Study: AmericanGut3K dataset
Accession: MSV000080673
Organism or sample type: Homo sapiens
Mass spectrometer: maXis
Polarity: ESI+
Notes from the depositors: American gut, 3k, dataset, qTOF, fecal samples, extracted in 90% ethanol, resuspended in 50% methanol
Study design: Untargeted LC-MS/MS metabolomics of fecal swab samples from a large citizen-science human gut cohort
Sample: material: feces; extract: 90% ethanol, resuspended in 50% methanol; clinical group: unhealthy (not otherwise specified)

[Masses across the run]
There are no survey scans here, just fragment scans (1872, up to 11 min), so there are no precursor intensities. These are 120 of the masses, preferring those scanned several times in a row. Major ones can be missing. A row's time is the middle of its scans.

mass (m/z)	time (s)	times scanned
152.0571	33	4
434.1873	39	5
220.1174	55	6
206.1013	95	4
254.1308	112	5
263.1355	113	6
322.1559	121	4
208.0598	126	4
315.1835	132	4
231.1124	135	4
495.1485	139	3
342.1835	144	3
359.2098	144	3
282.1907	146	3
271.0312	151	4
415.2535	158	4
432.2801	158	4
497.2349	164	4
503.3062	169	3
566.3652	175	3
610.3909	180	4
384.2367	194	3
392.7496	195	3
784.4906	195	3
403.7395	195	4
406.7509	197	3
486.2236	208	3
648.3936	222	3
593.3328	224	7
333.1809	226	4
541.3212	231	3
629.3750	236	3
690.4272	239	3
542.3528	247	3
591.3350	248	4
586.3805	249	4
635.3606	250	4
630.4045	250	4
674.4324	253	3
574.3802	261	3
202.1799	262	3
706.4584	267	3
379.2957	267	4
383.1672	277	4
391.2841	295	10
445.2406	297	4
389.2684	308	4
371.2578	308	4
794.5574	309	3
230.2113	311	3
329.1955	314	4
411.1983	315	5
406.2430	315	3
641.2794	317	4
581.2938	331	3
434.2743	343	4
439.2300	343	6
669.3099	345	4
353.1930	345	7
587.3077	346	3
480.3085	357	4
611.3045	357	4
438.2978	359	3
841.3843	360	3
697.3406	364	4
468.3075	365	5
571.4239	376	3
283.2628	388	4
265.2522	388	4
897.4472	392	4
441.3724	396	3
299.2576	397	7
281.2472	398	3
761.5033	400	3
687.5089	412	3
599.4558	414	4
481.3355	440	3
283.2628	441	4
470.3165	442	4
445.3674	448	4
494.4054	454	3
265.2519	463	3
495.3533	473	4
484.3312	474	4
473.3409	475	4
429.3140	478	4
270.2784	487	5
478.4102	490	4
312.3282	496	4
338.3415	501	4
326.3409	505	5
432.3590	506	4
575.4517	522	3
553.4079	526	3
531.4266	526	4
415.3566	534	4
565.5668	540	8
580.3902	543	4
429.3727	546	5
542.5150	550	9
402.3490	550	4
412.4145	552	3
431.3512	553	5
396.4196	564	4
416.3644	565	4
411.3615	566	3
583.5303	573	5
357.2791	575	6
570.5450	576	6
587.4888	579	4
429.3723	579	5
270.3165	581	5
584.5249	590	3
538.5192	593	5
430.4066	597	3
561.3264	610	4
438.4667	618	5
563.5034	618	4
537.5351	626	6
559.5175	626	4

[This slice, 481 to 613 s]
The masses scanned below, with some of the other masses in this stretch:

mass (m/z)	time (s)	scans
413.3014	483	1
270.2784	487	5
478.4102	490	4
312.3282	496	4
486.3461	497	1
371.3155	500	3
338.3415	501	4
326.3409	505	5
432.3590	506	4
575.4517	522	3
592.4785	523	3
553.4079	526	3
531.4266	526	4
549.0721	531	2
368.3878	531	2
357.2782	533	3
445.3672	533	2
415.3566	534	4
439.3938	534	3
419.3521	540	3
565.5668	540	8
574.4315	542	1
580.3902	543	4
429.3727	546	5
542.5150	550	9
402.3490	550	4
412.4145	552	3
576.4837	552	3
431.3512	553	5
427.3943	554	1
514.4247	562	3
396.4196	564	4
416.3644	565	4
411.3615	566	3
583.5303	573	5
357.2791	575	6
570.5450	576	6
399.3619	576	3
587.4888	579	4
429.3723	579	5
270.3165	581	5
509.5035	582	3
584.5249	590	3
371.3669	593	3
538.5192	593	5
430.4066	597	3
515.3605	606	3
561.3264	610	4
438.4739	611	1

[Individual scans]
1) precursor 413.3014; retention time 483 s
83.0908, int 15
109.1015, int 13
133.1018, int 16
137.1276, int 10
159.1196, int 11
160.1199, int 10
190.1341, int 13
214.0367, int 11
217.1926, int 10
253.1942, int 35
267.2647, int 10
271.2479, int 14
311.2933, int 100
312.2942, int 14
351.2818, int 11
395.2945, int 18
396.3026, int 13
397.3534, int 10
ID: Fragments with one fitting formula: 109.1015 C8H13+. Candidate ion formulas, none certain: C22H41N2O5+ 0.39.

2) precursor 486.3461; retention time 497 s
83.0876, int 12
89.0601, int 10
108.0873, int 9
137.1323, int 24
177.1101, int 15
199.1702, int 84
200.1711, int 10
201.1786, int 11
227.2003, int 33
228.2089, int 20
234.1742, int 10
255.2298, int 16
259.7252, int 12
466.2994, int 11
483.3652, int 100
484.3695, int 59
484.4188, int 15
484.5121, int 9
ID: Fragments with one fitting formula: 137.1323 C10H17+, 89.0601 C4H9O2+.

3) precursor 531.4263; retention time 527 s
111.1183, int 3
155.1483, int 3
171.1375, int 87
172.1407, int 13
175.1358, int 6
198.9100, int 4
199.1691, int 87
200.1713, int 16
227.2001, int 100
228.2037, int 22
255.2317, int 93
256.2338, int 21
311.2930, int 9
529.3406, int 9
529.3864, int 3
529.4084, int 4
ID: Ion formula probably C30H59O7+.
Peaks: 311.2930 C20H39O2+ | 255.2317 C16H31O2+ | 227.2001 C14H27O2+ | 199.1691 C12H23O2+ | 171.1375 C10H19O2+
Possible structures for C30H58O7 [M+H]+ (probability): CCCCCCCCCCCC(=O)OCCOCCOCCOCCOC(=O)CCCCCCCCC (0.48) | something else (0.52)

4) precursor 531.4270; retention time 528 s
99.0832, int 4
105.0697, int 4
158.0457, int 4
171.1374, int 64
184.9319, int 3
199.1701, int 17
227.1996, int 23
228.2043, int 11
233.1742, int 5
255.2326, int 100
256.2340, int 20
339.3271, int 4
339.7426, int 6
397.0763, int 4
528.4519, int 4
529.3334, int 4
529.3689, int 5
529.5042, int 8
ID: Ion formula C30H59O7+; adduct and structure open. A better scan would help confirm this.

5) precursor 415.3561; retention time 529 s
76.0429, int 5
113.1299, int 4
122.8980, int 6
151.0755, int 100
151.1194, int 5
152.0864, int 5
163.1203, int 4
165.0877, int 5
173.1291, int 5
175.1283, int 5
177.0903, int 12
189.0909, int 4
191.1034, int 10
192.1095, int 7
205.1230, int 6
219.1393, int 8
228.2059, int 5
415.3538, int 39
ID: Ion formula probably C28H47O2+. A better scan would help confirm this.
Peaks: 415.3538 precursor | 205.1230 C13H17O2+ | 189.0909 C12H13O2+ | 177.0903 C11H13O2+ | 151.0755 C9H11O2+
Possible structures for C28H46O2 [M+H]+ (probability): CC(C)=CCCC(C)CCCC(C)CCCC1(C)CCc2cc(O)c(C)c(C)c2O1 (0.11) | CC(=CCCC1(C)CCc2cc(O)c(C)c(C)c2O1)CCCC(C)CCCC(C)C (0.10) | CC(=CCCC(C)CCCC1(C)CCc2cc(O)c(C)c(C)c2O1)CCCC(C)C (0.09) | CC(C)=CCCC(C)CCCC(C)CCCC1(C)CCc2c(C)c(O)cc(C)c2O1 (0.08) | CC(=CCCC(C)CCCC1(C)CCc2c(C)c(O)cc(C)c2O1)CCCC(C)C (0.07) | something else (0.55)

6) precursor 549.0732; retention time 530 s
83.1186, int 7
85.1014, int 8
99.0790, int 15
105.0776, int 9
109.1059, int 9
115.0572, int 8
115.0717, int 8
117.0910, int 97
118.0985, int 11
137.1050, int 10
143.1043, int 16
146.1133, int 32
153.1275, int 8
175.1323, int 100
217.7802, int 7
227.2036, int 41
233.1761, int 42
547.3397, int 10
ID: Fragments with one fitting formula: 153.1275 C10H17O+, 117.0910 C6H13O2+, 85.1014 C6H13+.

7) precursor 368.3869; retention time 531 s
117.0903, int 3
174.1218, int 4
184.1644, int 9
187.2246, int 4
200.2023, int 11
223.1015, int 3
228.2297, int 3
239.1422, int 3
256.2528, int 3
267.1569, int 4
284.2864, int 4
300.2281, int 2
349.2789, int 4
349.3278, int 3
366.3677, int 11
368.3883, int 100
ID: Ion formula probably C24H50NO+. A better scan would help confirm this.

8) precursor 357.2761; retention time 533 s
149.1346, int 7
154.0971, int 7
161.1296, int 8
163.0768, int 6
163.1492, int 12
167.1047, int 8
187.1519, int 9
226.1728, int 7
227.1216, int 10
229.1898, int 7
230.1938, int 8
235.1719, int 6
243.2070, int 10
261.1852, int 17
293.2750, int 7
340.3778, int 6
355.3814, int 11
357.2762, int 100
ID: Fragments with one fitting formula: 154.0971 C7H12N3O+.

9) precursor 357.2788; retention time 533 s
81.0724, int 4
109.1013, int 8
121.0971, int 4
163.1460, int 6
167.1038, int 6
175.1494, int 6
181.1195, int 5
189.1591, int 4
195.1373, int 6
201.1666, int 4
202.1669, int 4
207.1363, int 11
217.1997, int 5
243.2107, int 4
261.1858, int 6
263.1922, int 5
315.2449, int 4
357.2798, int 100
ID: Ion formula C24H37O2+; adduct and structure open.

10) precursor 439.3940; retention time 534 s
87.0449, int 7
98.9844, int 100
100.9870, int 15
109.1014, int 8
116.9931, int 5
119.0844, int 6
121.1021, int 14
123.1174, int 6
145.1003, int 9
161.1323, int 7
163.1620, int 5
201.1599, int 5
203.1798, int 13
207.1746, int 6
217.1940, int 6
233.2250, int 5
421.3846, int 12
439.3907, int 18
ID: Ion formula probably C31H51O+. A better scan would help confirm this. Much of the strong signal is not assigned to this ion.

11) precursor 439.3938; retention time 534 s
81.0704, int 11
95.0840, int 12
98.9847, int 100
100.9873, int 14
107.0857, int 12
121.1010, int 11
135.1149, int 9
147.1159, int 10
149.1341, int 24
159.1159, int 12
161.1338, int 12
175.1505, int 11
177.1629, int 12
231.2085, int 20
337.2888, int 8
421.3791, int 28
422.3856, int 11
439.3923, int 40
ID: Ion formula probably C31H51O+. A better scan would help confirm this.

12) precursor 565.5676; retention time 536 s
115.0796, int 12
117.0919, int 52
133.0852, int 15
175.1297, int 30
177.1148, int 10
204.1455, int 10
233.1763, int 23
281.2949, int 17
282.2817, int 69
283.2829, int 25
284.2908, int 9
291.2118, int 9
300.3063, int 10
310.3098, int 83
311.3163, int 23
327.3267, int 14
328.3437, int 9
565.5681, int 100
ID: [M+H]+ of C36H72N2O2; probably N-[2-(hexadecanoylamino)ethyl]octadecanamide, CCCCCCCCCCCCCCCCCC(=O)NCCNC(=O)CCCCCCCCCCCCCCC or a near isomer.

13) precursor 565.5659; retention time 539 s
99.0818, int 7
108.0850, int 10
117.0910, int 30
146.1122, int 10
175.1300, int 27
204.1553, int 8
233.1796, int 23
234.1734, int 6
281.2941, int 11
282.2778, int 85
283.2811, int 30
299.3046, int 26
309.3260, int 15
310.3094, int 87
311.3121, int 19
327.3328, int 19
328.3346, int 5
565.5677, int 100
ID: [M+H]+ of C36H72N2O2; probably N-[2-(hexadecanoylamino)ethyl]octadecanamide, CCCCCCCCCCCCCCCCCC(=O)NCCNC(=O)CCCCCCCCCCCCCCC or a near isomer. Class: Fatty Acyls.
Peaks: 565.5677 precursor | 310.3094 C20H40NO+ | 309.3260 C20H41N2+ | 299.3046 C18H39N2O+ | 282.2778 C18H36NO+ | 281.2941 C18H37N2+ | 117.0910 C6H13O2+

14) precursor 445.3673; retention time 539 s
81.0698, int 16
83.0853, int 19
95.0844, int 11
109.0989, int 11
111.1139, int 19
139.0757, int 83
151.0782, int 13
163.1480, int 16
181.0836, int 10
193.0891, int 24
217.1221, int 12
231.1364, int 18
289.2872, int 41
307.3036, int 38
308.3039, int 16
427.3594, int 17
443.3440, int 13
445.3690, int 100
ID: Ion formula probably C29H49O3+. A better scan would help confirm this.

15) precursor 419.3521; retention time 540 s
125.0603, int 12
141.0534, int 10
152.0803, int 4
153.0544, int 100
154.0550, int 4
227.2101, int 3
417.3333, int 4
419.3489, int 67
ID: Likely formula C27H46O3 ([M+H]+, ion C27H47O3+). A better scan would help confirm this.
Peaks: 419.3489 precursor | 153.0544 C8H9O3+ | 125.0603 C7H9O2+

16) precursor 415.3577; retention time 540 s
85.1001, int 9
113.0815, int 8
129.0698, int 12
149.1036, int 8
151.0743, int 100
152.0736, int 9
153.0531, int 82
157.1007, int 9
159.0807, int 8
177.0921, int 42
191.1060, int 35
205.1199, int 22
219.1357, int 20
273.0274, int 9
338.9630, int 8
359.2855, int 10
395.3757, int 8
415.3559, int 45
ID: Ion formula probably C28H47O2+. A better scan would help confirm this.

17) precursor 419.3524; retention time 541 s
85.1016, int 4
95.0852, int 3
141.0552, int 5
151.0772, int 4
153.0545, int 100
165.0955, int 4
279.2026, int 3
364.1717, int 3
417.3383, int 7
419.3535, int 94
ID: Ion formula probably C27H47O3+. A better scan would help confirm this.
Peaks: 419.3535 precursor | 153.0545 C8H9O3+ | 141.0552 C7H9O3+

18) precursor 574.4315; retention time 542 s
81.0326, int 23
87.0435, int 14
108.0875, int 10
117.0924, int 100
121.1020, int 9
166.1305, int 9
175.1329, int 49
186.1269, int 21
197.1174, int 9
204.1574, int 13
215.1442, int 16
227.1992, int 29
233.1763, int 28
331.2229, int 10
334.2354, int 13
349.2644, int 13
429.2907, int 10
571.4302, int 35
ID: Fragments with one fitting formula: 87.0435 C4H7O2+.

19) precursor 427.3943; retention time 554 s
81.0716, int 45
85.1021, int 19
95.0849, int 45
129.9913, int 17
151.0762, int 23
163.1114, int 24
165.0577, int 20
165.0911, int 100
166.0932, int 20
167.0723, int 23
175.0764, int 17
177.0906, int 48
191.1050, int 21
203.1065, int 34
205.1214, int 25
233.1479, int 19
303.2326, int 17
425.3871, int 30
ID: Fragments with one fitting formula: 165.0911 C10H13O2+, 163.1114 C11H15O+, 95.0849 C7H11+.

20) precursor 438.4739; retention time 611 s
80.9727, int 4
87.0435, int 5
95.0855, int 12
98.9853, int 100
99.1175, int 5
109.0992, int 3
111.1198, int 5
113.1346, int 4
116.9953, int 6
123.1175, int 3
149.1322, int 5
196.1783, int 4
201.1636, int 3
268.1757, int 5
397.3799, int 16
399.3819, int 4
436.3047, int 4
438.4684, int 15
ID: Fragments with one fitting formula: 149.1322 C11H17+, 95.0855 C7H11+.

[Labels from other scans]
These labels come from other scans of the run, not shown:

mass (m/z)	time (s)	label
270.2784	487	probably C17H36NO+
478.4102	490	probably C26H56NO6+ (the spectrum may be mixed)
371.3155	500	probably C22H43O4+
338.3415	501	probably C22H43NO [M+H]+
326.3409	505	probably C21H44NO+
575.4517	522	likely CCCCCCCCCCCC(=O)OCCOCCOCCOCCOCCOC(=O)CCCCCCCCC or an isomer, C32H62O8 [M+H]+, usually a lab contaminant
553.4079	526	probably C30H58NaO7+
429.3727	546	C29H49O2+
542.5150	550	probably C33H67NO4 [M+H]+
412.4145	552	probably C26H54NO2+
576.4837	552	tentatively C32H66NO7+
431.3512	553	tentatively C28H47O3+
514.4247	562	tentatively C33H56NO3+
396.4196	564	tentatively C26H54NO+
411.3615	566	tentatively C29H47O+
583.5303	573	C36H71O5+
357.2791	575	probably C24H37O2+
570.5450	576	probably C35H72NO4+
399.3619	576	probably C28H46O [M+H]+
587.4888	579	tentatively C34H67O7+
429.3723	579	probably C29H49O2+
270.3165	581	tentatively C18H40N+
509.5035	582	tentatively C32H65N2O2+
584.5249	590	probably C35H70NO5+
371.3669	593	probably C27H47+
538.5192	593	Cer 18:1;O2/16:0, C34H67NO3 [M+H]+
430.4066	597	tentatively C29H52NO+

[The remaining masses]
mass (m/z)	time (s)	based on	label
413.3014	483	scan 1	no label
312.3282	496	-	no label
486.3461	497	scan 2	no label
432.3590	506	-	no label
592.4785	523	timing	probably [M+NH4]+ of the molecule that gives 575.4517 (C32H62O8), usually a lab contaminant
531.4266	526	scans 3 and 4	tentatively C30H59O7+
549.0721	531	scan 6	no label
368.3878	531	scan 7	tentatively C24H50NO+
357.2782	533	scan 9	probably C24H37O2+
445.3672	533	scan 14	tentatively C29H49O3+
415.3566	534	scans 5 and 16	tentatively C28H47O2+
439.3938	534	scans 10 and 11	tentatively C31H51O+ (the spectrum may be mixed)
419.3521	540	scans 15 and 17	probably C27H46O3 [M+H]+
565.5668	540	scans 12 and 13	likely N-[2-(hexadecanoylamino)ethyl]octadecanamide or an isomer, C36H72N2O2 [M+H]+, usually a lab contaminant
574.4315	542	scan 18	no label
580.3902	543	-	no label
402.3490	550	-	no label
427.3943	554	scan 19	no label
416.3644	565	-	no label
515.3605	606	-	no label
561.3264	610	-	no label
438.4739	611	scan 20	no label

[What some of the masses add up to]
- At 522 s, 2 masses probably come from one molecule, likely CCCCCCCCCCCC(=O)OCCOCCOCCOCCOCCOC(=O)CCCCCCCCC or an isomer (C32H62O8), usually a lab contaminant: 575.4517 [M+H]+ and 592.4785 [M+NH4]+.